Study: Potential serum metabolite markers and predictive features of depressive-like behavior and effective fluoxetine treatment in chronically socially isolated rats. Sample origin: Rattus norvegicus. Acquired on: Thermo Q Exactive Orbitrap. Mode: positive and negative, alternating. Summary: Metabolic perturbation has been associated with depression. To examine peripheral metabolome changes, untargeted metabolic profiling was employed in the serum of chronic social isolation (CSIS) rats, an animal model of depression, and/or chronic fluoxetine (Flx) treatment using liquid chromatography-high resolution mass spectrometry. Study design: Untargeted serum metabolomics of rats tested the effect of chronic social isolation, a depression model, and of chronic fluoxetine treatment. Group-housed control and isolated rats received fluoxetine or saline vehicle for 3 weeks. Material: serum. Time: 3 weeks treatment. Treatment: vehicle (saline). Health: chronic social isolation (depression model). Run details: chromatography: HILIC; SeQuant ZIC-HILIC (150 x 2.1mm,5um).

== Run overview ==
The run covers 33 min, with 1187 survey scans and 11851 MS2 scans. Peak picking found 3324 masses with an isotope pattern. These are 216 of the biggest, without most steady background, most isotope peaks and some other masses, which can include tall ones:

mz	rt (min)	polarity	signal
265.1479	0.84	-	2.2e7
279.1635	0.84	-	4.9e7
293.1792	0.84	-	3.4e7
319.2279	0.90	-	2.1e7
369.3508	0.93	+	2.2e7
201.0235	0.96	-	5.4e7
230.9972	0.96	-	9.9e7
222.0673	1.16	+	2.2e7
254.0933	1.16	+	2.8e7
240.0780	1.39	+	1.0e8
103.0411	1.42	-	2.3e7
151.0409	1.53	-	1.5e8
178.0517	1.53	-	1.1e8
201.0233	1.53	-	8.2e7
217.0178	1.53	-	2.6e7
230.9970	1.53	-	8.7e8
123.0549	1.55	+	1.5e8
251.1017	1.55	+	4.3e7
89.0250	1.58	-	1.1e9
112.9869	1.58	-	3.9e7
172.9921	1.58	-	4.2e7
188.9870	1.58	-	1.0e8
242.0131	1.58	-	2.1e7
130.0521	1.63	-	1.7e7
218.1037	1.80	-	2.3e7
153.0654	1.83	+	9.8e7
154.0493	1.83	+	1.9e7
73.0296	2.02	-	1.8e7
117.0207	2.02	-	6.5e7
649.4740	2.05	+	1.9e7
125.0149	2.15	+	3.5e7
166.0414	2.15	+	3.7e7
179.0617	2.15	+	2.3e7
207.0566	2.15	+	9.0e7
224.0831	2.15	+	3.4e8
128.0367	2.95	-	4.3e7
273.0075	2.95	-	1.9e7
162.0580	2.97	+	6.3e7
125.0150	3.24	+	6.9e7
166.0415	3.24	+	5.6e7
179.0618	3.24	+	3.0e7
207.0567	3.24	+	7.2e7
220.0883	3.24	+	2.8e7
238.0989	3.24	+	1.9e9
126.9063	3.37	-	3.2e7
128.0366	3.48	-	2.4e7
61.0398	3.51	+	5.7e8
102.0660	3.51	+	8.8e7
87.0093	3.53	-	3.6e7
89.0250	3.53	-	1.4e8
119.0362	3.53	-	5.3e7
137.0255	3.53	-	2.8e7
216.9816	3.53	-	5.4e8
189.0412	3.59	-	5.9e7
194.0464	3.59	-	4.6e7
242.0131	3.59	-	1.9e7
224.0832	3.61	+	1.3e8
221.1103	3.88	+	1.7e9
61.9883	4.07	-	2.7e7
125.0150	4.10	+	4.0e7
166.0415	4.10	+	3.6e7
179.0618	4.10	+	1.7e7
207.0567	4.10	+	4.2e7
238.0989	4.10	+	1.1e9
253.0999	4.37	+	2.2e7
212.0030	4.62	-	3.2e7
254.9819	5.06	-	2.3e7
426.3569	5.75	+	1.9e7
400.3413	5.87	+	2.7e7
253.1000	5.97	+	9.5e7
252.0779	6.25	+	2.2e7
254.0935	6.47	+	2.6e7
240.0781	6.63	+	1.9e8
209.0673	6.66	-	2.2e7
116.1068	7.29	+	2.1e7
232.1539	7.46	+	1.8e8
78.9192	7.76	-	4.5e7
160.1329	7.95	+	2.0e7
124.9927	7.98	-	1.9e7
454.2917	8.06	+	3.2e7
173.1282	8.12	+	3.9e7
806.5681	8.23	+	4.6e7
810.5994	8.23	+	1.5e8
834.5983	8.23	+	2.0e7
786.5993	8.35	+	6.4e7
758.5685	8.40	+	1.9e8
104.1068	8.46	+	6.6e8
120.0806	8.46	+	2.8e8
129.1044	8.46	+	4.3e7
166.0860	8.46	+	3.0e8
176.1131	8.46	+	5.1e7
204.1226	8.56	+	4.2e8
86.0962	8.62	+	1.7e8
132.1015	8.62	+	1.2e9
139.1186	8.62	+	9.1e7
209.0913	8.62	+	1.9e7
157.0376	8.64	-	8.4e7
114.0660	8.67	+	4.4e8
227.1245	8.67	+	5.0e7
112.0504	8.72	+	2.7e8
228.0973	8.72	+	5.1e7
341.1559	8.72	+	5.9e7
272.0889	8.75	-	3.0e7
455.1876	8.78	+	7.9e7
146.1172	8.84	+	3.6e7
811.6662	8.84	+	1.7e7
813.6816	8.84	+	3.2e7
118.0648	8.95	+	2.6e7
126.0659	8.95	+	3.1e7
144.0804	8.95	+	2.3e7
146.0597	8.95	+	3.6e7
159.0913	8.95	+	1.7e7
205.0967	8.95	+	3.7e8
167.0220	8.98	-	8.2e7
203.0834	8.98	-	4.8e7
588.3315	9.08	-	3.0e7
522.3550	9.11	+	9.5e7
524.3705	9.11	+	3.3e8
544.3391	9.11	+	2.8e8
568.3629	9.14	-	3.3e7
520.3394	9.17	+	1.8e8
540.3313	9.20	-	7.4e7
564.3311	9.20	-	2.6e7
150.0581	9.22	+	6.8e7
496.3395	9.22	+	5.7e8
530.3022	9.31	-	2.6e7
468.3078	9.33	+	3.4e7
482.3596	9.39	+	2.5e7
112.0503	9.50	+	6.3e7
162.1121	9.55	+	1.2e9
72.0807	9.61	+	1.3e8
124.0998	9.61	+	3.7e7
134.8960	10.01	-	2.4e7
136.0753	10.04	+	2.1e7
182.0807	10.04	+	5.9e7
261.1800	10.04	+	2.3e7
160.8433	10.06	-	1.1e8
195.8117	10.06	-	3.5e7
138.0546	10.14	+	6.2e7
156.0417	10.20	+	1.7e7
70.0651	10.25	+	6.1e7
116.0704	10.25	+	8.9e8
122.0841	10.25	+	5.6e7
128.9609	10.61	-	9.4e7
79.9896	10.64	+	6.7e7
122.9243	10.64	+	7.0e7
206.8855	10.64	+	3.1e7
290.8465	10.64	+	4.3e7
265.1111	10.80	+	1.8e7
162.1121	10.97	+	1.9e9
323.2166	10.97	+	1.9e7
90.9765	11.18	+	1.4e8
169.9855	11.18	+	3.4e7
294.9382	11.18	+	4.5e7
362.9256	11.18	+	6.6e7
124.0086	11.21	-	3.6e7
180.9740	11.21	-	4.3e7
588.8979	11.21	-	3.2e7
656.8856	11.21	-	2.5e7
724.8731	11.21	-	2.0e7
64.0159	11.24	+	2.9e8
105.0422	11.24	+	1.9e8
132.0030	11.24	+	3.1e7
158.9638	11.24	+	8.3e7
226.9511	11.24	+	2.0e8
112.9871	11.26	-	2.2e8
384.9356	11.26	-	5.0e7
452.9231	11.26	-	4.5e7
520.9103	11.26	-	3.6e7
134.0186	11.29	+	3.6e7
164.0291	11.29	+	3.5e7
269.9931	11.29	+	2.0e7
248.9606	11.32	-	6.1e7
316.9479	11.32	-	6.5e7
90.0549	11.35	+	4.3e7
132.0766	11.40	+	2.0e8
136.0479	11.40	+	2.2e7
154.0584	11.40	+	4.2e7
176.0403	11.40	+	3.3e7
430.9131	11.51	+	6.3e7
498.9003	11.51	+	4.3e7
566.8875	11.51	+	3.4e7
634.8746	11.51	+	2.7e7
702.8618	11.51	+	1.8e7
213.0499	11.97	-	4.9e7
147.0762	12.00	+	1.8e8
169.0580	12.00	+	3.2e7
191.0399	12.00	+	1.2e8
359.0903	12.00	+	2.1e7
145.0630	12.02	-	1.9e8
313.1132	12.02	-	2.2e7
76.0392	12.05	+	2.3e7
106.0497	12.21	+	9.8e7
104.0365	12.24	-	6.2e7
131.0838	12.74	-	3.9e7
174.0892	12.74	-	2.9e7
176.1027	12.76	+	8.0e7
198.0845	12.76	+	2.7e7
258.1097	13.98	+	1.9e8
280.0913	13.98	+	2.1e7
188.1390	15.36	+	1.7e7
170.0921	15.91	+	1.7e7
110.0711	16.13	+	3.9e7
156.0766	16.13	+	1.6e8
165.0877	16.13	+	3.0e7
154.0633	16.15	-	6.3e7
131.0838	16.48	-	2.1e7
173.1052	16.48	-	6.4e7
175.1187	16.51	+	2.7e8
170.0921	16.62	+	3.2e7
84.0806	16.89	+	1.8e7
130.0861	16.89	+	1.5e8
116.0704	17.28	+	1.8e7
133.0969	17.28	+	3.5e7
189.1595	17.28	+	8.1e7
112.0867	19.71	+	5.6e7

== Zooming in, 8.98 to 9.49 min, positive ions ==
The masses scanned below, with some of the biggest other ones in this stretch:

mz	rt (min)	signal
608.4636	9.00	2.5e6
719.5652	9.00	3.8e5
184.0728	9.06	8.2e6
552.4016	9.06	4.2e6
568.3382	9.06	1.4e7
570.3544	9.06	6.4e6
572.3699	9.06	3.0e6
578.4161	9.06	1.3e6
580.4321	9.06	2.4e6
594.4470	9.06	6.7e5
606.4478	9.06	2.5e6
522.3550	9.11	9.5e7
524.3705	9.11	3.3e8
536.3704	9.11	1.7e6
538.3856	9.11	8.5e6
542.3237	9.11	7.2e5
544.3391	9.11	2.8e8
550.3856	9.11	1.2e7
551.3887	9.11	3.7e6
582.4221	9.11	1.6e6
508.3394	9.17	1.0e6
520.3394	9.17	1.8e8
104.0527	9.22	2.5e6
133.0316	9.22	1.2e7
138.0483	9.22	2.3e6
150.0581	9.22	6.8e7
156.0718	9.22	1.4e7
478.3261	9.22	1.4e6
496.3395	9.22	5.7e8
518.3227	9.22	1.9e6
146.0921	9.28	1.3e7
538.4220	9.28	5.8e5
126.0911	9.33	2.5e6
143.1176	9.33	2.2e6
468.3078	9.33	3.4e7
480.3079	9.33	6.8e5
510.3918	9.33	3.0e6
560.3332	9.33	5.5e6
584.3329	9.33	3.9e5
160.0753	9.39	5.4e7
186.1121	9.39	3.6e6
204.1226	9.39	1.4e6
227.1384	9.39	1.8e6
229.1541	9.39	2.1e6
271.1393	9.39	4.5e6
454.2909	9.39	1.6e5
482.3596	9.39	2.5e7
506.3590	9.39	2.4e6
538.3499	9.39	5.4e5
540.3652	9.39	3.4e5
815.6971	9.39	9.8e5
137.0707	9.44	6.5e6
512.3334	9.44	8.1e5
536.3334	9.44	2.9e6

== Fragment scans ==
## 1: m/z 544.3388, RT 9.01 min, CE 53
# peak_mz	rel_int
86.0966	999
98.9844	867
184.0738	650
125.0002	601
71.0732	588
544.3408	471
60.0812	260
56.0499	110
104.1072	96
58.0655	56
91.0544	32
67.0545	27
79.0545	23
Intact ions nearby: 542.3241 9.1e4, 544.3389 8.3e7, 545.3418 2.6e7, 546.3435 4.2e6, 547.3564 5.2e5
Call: lysophosphatidylcholine; LPC 20:4; C28H50NO7P; [M+H]+. Double-bond position and branching are not determined.
Annotated peaks:
  56.0499 C3H6N+
  58.0655 C3H8N+
  60.0812 C3H10N+
  86.0966 C5H12N+
  98.9844 H4O4P+
  104.1072 C5H14NO+
  125.0002 C2H6O4P+
  184.0738 C5H15NO4P+
  544.3408 C28H51NO7P+ precursor

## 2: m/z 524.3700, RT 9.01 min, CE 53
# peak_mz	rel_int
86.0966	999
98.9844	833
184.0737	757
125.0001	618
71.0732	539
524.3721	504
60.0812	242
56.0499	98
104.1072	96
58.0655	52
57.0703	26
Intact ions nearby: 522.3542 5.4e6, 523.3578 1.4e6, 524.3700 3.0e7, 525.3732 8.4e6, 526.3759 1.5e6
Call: Lipid: LPC 18:0 (C26H54NO7P, [M+H]+).
Annotated peaks:
  56.0499 C3H6N+
  58.0655 C3H8N+
  60.0812 C3H10N+
  86.0966 C5H12N+
  98.9844 H4O4P+
  104.1072 C5H14NO+
  125.0001 C2H6O4P+
  184.0737 C5H15NO4P+
  524.3721 C26H55NO7P+ precursor

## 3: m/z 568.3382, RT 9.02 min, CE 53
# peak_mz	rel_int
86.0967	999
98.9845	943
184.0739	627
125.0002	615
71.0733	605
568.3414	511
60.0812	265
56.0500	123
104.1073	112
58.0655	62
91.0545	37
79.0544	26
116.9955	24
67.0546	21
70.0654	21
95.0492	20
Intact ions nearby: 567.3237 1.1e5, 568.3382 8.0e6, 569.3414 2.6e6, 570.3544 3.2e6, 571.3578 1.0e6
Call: [M+H]+ of LPC 22:6, C30H50NO7P (rule-based lipid annotation). Double-bond position and branching are not determined.
Annotated peaks:
  56.0500 C3H6N+
  58.0655 C3H8N+
  60.0812 C3H10N+
  86.0967 C5H12N+
  98.9845 H4O4P+
  104.1073 C5H14NO+
  125.0002 C2H6O4P+
  184.0739 C5H15NO4P+
  568.3414 C30H51NO7P+ precursor

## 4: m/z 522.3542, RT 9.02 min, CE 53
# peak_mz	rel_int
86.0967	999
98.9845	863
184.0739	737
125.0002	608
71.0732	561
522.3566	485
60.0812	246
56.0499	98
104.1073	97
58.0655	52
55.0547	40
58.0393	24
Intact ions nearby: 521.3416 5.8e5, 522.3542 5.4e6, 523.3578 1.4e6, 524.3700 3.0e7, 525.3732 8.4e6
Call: Level 3: LPC 18:1 | C26H52NO7P | [M+H]+.
Annotated peaks:
  56.0499 C3H6N+
  58.0655 C3H8N+
  60.0812 C3H10N+
  86.0967 C5H12N+
  98.9845 H4O4P+
  104.1073 C5H14NO+
  125.0002 C2H6O4P+
  184.0739 C5H15NO4P+
  522.3566 C26H53NO7P+ precursor

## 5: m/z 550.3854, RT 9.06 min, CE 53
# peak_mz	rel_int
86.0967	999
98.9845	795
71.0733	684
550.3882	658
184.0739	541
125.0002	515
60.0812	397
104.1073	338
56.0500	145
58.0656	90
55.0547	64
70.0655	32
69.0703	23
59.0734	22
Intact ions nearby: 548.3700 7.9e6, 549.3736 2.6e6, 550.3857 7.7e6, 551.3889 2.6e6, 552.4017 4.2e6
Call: [M+H]+ of LPC 20:1, C28H56NO7P (rule-based lipid annotation). The chain is known only by its carbons and double bonds.
Annotated peaks:
  55.0547 C4H7+
  56.0500 C3H6N+
  58.0656 C3H8N+
  60.0812 C3H10N+
  86.0967 C5H12N+
  98.9845 H4O4P+
  104.1073 C5H14NO+
  125.0002 C2H6O4P+
  184.0739 C5H15NO4P+
  550.3882 C28H57NO7P+ precursor

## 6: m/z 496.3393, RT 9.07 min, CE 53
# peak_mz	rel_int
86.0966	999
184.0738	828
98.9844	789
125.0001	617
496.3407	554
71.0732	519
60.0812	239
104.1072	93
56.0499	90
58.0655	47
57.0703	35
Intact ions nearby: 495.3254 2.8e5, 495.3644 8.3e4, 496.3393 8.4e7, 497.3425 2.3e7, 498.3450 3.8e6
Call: [M+H]+ of LPC 16:0, C24H50NO7P (rule-based lipid annotation).
Annotated peaks:
  56.0499 C3H6N+
  58.0655 C3H8N+
  60.0812 C3H10N+
  86.0966 C5H12N+
  98.9844 H4O4P+
  104.1072 C5H14NO+
  125.0001 C2H6O4P+
  184.0738 C5H15NO4P+
  496.3407 C24H51NO7P+ precursor

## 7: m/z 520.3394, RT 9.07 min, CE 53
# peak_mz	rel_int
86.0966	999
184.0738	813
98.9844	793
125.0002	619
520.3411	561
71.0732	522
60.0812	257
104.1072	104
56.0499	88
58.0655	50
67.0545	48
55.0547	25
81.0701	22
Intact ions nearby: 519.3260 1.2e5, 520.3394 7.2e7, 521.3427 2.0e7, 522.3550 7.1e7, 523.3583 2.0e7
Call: lysophosphatidylcholine; LPC 18:2; C26H50NO7P; [M+H]+.
Annotated peaks:
  56.0499 C3H6N+
  58.0655 C3H8N+
  60.0812 C3H10N+
  67.0545 C5H7+
  86.0966 C5H12N+
  98.9844 H4O4P+
  104.1072 C5H14NO+
  125.0002 C2H6O4P+
  184.0738 C5H15NO4P+
  520.3411 C26H51NO7P+ precursor

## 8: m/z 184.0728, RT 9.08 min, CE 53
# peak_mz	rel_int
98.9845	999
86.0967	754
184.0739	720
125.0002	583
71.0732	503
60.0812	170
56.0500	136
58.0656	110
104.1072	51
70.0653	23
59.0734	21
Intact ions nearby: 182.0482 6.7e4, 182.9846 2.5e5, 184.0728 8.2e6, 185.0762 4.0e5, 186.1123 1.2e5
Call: Composition C5H15NO4P+; not identified further. Possibly formed in the source. Estimated probability 1.00.
Annotated peaks:
  56.0500 C3H6N+
  58.0656 C3H8N+
  60.0812 C3H10N+
  86.0967 C5H12N+ (H3PO4 lost)
  98.9845 H4O4P+ (C5H11N lost)
  104.1072 C5H14NO+ (HPO3 lost)
  125.0002 C2H6O4P+ (C3H9N lost)
  184.0739 C5H15NO4P+ precursor

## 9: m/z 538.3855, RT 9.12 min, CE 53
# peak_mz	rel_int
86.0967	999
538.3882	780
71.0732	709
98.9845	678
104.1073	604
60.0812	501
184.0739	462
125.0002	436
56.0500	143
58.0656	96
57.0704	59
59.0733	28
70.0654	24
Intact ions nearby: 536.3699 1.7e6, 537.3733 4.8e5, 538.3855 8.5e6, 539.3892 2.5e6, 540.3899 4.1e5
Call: Level 3: LPC 19:0 | C27H56NO7P | [M+H]+. The spectrum gives chain length, not branching or attachment site.
Annotated peaks:
  56.0500 C3H6N+
  57.0704 C4H9+
  58.0656 C3H8N+
  60.0812 C3H10N+
  86.0967 C5H12N+
  98.9845 H4O4P+
  104.1073 C5H14NO+
  125.0002 C2H6O4P+
  184.0739 C5H15NO4P+
  538.3882 C27H57NO7P+ precursor

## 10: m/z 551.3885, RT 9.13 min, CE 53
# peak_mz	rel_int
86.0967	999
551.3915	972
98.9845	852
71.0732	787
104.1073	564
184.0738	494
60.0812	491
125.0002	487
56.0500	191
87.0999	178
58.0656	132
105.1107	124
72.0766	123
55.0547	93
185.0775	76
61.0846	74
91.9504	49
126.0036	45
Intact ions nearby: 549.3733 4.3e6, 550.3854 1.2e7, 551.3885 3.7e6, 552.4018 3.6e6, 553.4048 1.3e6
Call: Lipid LPC 20:1 (C28H56NO7P, [M+H]+); chains and positions are not fixed. The selected precursor is its M+1 isotope peak. Estimated probability 0.91.

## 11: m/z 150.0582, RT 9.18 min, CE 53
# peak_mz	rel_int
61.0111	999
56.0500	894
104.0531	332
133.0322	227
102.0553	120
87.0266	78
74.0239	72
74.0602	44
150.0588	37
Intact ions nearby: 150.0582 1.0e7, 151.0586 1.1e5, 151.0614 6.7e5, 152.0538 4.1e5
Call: [M+H]+ of Methionine (C5H11NO2S); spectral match. CSCCC(N)C(=O)O Isomers are not excluded.
Annotated peaks:
  56.0500 C3H6N+ (C2H6O2S lost)
  61.0111 C2H5S+ (C3H7NO2 lost)
  74.0239 C2H4NO2+ (C3H8S lost)
  74.0602 C3H8NO+ (C2H4OS lost)
  87.0266 C4H7S+ (CH5NO2 lost)
  102.0553 C4H8NO2+ (CH4S lost)
  104.0531 C4H10NS+ (CH2O2 lost)
  133.0322 C5H9O2S+ (NH3 lost)
  150.0588 C5H12NO2S+ precursor

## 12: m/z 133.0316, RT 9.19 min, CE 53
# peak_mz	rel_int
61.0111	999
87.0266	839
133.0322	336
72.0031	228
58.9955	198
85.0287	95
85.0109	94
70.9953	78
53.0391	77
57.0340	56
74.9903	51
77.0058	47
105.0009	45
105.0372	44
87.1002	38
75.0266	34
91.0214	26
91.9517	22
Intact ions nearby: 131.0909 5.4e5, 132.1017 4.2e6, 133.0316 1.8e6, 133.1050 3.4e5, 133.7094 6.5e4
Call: Comes out with scan 11, and together they fit one molecule, C5H11NO2S, as [M+H]+ there and [M+H-NH3]+ here. That would make the ion C5H9O2S+.
Annotated peaks:
  53.0391 C4H5+ (CH4O2S lost)
  57.0340 C3H5O+ (C2H4OS lost)
  58.9955 C2H3S+ (C3H6O2 lost)
  61.0111 C2H5S+ (C3H4O2 lost)
  70.9953 C3H3S+ (C2H6O2 lost)
  74.9903 C2H3OS+ (C3H6O lost)
  77.0058 C2H5OS+ (C3H4O lost)
  85.0109 C4H5S+ (CH4O2 lost)
  85.0287 C4H5O2+ (CH4S lost)
  87.0266 C4H7S+ (CH2O2 lost)
  105.0009 C3H5O2S+ (C2H4 lost)
  105.0372 C4H9OS+ (CO lost)
  133.0322 C5H9O2S+ precursor
Possible structures for C5H8O2S [M+H]+ (probability):
  42% 3-methylsulfanyloxolan-2-one, CSC1CCOC1=O
  58% none of these

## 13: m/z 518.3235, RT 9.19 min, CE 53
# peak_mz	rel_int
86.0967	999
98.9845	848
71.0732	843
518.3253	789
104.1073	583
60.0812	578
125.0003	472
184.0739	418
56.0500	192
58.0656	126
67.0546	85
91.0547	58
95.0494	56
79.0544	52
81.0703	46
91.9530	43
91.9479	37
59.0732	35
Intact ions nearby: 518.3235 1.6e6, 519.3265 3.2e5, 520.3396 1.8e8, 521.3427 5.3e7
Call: Elutes with scan 6, and together they fit one molecule, C24H50NO7P, as [M+H]+ there and [M+Na]+ here. Without that clue: Composition C26H49NO7P+; not identified further. Estimated probability 0.99.
Annotated peaks:
  56.0500 C3H6N+
  58.0656 C3H8N+
  60.0812 C3H10N+
  67.0546 C5H7+
  79.0544 C6H7+
  81.0703 C6H9+
  86.0967 C5H12N+
  91.0547 C7H7+
  95.0494 C6H7O+
  98.9845 H4O4P+
  104.1073 C5H14NO+
  125.0003 C2H6O4P+
  184.0739 C5H15NO4P+
  518.3253 C26H49NO7P+ precursor

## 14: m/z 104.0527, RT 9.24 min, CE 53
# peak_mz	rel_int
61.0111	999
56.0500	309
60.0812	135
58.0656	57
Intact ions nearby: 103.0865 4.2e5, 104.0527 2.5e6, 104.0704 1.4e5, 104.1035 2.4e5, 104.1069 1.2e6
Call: Appears at about the same time as scan 11, which has this ion among its fragments, so it may be a piece broken off in the ion source. From this scan alone: Composition C4H10NS+; not identified further. Possibly formed in the source. Estimated probability 1.00.
Annotated peaks:
  56.0500 C3H6N+ (CH4S lost)
  58.0656 C3H8N+ (CH2S lost)
  60.0812 C3H10N+ (CS lost)
  61.0111 C2H5S+ (C2H5N lost)

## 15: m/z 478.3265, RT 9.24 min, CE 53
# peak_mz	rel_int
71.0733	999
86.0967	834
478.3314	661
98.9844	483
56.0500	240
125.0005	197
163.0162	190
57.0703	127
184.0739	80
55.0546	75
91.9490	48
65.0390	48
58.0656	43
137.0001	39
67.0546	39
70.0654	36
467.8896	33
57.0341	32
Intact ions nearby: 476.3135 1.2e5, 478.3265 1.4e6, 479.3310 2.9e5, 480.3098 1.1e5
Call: No formula scored well. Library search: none.

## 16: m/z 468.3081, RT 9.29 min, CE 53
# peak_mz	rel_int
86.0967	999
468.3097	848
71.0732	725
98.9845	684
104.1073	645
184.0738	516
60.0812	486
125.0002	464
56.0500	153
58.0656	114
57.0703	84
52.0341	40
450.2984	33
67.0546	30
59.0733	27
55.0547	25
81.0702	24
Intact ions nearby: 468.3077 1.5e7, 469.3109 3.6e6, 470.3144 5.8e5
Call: Lipid: LPC 14:0 (C22H46NO7P, [M+H]+). Branching and the place of the chain on the backbone are not determined.
Annotated peaks:
  56.0500 C3H6N+
  57.0703 C4H9+
  58.0656 C3H8N+
  60.0812 C3H10N+
  86.0967 C5H12N+
  98.9845 H4O4P+
  104.1073 C5H14NO+
  125.0002 C2H6O4P+
  184.0738 C5H15NO4P+
  468.3097 C22H47NO7P+ precursor

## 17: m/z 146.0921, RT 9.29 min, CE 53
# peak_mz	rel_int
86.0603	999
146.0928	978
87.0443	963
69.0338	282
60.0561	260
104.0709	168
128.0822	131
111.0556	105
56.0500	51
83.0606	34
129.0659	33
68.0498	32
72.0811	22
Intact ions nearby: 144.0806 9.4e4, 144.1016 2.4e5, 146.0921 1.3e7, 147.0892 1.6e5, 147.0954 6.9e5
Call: Level 2: 4-guanidinobutanoic acid | C5H11N3O2 | [M+H]+ | N=C(N)NCCCC(=O)O. Belongs to Organic acids and derivatives > Carboxylic acids and derivatives.
Annotated peaks:
  56.0500 C3H6N+ (C2H6N2O2 lost)
  68.0498 C4H6N+ (CH6N2O2 lost)
  69.0338 C4H5O+ (CH7N3O lost)
  83.0606 C4H7N2+ (CH5NO2 lost)
  86.0603 C4H8NO+ (CH4N2O lost)
  87.0443 C4H7O2+ (piece *CCCC(=O)O)
  104.0709 C4H10NO2+ (CH2N2 lost)
  111.0556 C5H7N2O+ (H2O + NH3 lost)
  128.0822 C5H10N3O+ (H2O lost)
  146.0928 C5H12N3O2+ precursor

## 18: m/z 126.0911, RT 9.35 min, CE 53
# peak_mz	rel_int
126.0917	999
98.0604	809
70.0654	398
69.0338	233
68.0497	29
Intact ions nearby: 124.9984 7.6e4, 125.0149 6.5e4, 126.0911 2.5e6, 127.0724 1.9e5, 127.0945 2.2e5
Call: Composition C7H12NO+; not identified further. Estimated probability 1.00.
Annotated peaks:
  69.0338 C4H5O+ (C3H7N lost)
  70.0654 C4H8N+ (C3H4O lost)
  98.0604 C5H8NO+ (C2H4 lost)
  126.0917 C7H12NO+ precursor
Possible structures (probability):
  18% 1-(3-hydroxypropyl)pyrrolidin-2-one, O=C1CCCN1CCCO as [M+H-H2O]+
  3% 1-prop-2-enylpyrrolidin-2-one, C=CCN1CCCC1=O as [M+H]+
  79% none of these

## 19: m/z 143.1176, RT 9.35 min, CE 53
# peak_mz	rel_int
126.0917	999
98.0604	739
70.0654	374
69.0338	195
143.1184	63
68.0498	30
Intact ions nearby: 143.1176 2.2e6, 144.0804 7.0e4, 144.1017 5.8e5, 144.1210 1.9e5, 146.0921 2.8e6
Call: Composition C7H15N2O+; not identified further. Estimated probability 1.00. Class: Pyrrolidines.
Annotated peaks:
  69.0338 C4H5O+ (C3H10N2 lost)
  70.0654 C4H8N+ (C3H7NO lost)
  98.0604 C5H8NO+ (C2H7N lost)
  126.0917 C7H12NO+ (NH3 lost)
  143.1184 C7H15N2O+ precursor

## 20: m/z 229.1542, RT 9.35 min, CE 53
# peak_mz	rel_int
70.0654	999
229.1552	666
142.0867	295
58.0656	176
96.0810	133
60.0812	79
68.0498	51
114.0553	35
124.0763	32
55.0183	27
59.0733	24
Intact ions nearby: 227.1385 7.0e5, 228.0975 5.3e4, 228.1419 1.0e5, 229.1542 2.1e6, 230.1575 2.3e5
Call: Composition C11H21N2O3+; not identified further. Estimated probability 0.99. Class: Carboxylic acids and derivatives.
Annotated peaks:
  58.0656 C3H8N+
  60.0812 C3H10N+
  68.0498 C4H6N+
  70.0654 C4H8N+
  96.0810 C6H10N+
  142.0867 C7H12NO2+ (C4H9NO lost)
  229.1552 C11H21N2O3+ precursor

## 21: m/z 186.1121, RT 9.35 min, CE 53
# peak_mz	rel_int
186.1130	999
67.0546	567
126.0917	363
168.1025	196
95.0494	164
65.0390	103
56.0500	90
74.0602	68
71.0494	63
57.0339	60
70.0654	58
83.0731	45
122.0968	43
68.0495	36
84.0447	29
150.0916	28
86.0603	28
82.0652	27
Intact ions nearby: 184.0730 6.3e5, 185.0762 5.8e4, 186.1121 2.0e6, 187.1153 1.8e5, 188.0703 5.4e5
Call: Composition C9H16NO3+; not identified further. Estimated probability 1.00.
Annotated peaks:
  56.0500 C3H6N+
  57.0339 C3H5O+
  65.0390 C5H5+
  67.0546 C5H7+
  68.0495 C4H6N+
  70.0654 C4H8N+
  71.0494 C4H7O+
  74.0602 C3H8NO+
  82.0652 C5H8N+
  84.0447 C4H6NO+
  86.0603 C4H8NO+
  95.0494 C6H7O+ (C3H9NO2 lost)
  122.0968 C8H12N+ (CH2O2 + H2O lost)
  126.0917 C7H12NO+ (C2H4O2 lost)
  150.0916 C9H12NO+ (2 H2O lost)
  168.1025 C9H14NO2+ (H2O lost)
  186.1130 C9H16NO3+ precursor

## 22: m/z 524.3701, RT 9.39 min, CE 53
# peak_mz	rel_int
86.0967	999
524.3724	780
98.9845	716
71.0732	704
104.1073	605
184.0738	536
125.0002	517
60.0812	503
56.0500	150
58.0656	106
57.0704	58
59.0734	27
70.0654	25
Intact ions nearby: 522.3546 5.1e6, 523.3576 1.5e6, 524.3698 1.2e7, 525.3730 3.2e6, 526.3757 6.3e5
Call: lysophosphatidylcholine; LPC 18:0; C26H54NO7P; [M+H]+. The spectrum gives chain length, not branching or attachment site.
Annotated peaks:
  56.0500 C3H6N+
  57.0704 C4H9+
  58.0656 C3H8N+
  60.0812 C3H10N+
  86.0967 C5H12N+
  98.9845 H4O4P+
  104.1073 C5H14NO+
  125.0002 C2H6O4P+
  184.0738 C5H15NO4P+
  524.3724 C26H55NO7P+ precursor

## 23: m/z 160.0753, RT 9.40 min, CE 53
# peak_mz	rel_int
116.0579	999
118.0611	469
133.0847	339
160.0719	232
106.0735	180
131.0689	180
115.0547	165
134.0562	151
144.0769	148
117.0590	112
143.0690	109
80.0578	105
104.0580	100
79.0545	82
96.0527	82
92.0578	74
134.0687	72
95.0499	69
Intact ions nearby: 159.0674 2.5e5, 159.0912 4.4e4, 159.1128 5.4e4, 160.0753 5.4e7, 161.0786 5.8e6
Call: Ion formula probably C10H10NO+. A better scan would help confirm this. Much of the strong signal is not assigned to this ion.

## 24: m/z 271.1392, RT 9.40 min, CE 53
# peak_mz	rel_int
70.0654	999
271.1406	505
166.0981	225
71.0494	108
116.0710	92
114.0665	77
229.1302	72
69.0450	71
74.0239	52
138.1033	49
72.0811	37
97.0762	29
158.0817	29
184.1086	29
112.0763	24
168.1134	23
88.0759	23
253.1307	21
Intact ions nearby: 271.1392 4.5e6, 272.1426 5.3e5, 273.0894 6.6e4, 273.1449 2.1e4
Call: Ion C11H19N4O4+, likely [M+H]+ of C11H18N4O4; structure open. Estimated probability 0.99. Class: Carboxylic acids and derivatives.
Annotated peaks:
  69.0450 C3H5N2+
  70.0654 C4H8N+
  71.0494 C4H7O+
  74.0239 C2H4NO2+
  114.0665 C4H8N3O+
  116.0710 C5H10NO2+
  138.1033 C7H12N3+
  166.0981 C8H12N3O+
  229.1302 C9H17N4O3+ (C2H2O lost)
  271.1406 C11H19N4O4+ precursor
Possible structures for C11H18N4O4 [M+H]+ (probability):
  16% CC(=O)NC(CCCN=C1NC(=O)C(C)N1)C(=O)O (in silico)
  84% none of these

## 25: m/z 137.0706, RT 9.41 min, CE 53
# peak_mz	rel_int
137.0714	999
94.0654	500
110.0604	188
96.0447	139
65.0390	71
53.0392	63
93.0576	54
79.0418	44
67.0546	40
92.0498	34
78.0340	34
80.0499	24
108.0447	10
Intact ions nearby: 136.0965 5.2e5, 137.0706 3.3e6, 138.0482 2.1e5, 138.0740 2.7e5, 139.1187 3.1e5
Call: [M]+ of 1-Methylnicotinamide (C7H9N2O); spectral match. c1ccc(C(N)=O)c[n+]1C. Belongs to Pyridines and derivatives.
Annotated peaks:
  53.0392 C4H5+ (C3H4N2O lost)
  65.0390 C5H5+ (C2H4N2O lost)
  67.0546 C5H7+ (C2H2N2O lost)
  78.0340 C5H4N+ (C2H5NO lost)
  80.0499 C5H6N+ (C2H3NO lost)
  92.0498 C6H6N+ (CH3NO lost)
  93.0576 C6H7N+•
  94.0654 C6H8N+ (HNCO lost)
  96.0447 C5H6NO+ (C2H3N lost)
  108.0447 C6H6NO+ (CH3N lost)
  110.0604 C6H8NO+ (HCN lost)
  137.0714 C7H9N2O+ precursor

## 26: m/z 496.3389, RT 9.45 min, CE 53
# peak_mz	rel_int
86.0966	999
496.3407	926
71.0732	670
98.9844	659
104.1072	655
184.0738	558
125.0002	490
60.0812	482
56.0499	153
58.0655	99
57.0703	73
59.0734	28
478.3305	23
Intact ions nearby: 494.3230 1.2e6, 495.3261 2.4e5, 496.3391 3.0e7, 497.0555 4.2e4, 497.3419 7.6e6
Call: LPC 16:0, C24H50NO7P, [M+H]+; lysophosphatidylcholine by its class-specific fragments.
Annotated peaks:
  56.0499 C3H6N+
  57.0703 C4H9+
  58.0655 C3H8N+
  60.0812 C3H10N+
  86.0966 C5H12N+
  98.9844 H4O4P+
  104.1072 C5H14NO+
  125.0002 C2H6O4P+
  184.0738 C5H15NO4P+
  496.3407 C24H51NO7P+ precursor

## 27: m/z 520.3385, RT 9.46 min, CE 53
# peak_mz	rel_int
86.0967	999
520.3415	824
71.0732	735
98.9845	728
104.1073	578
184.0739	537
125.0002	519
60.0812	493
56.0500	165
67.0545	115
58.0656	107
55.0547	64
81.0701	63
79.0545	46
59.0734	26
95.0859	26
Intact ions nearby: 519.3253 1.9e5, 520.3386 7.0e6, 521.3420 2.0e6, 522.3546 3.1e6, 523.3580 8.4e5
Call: LPC 18:2, C26H50NO7P, [M+H]+; lysophosphatidylcholine by its class-specific fragments. Double-bond position and branching are not determined.
Annotated peaks:
  55.0547 C4H7+
  56.0500 C3H6N+
  58.0656 C3H8N+
  60.0812 C3H10N+
  67.0545 C5H7+
  79.0545 C6H7+
  81.0701 C6H9+
  86.0967 C5H12N+
  98.9845 H4O4P+
  104.1073 C5H14NO+
  125.0002 C2H6O4P+
  184.0739 C5H15NO4P+
  520.3415 C26H51NO7P+ precursor

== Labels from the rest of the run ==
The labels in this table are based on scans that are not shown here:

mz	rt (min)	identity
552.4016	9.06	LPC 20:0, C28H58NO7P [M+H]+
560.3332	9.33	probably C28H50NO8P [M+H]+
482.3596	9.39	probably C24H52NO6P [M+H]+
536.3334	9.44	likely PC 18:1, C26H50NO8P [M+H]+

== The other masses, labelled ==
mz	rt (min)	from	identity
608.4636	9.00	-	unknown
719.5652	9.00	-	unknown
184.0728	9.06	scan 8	C5H15NO4P+
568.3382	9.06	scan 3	LPC 22:6, C30H50NO7P [M+H]+
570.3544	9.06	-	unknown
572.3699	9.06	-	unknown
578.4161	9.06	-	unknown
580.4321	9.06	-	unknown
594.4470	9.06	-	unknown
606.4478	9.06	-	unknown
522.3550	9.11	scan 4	LPC 18:1, C26H52NO7P [M+H]+
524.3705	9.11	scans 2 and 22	LPC 18:0, C26H54NO7P [M+H]+
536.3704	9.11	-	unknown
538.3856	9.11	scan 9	LPC 19:0, C27H56NO7P [M+H]+
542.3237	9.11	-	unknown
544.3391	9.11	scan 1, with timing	LPC 20:4, C28H50NO7P [M+H]+, though it may just be [M+Na]+ of the molecule that gives 522.3550 (LPC 18:1)
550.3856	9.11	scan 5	LPC 20:1, C28H56NO7P [M+H]+
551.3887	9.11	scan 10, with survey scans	probably an isotope peak of 550.3856
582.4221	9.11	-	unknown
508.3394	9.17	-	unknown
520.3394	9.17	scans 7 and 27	LPC 18:2, C26H50NO7P [M+H]+
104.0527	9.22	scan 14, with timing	C4H10NS+, probably an in-source fragment of the molecule that gives 150.0581 (putatively Methionine)
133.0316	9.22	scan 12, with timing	probably [M+H-NH3]+ of the molecule that gives 150.0581 (putatively Methionine)
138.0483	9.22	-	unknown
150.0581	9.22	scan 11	putatively Methionine, C5H11NO2S [M+H]+
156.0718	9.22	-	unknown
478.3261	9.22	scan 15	unknown
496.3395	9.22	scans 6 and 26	LPC 16:0, C24H50NO7P [M+H]+
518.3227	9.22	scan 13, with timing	C26H49NO7P+, though it may just be [M+Na]+ of the molecule that gives 496.3395 (LPC 16:0)
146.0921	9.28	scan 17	putatively 4-guanidinobutanoic acid, C5H11N3O2 [M+H]+
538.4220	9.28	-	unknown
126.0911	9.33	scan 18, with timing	C7H12NO+, probably an in-source fragment of the molecule that gives 143.1176 (C7H15N2O+)
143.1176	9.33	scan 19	C7H15N2O+
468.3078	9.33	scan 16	LPC 14:0, C22H46NO7P [M+H]+
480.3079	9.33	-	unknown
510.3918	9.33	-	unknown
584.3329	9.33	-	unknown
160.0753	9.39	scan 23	tentatively C10H10NO+ (the spectrum may be mixed)
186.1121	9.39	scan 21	C9H16NO3+
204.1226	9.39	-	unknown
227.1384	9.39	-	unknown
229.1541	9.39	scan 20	C11H21N2O3+
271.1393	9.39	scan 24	probably C11H18N4O4 [M+H]+
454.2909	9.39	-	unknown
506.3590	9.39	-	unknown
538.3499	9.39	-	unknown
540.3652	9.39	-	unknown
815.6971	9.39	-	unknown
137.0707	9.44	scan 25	putatively 1-Methylnicotinamide, C7H9N2O [M]+
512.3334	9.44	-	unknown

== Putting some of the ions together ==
- At 9.22 min, 3 masses probably come from one molecule, putatively Methionine (C5H11NO2S): 150.0581 [M+H]+, 133.0316 [M+H-NH3]+ and 104.0527 fragment.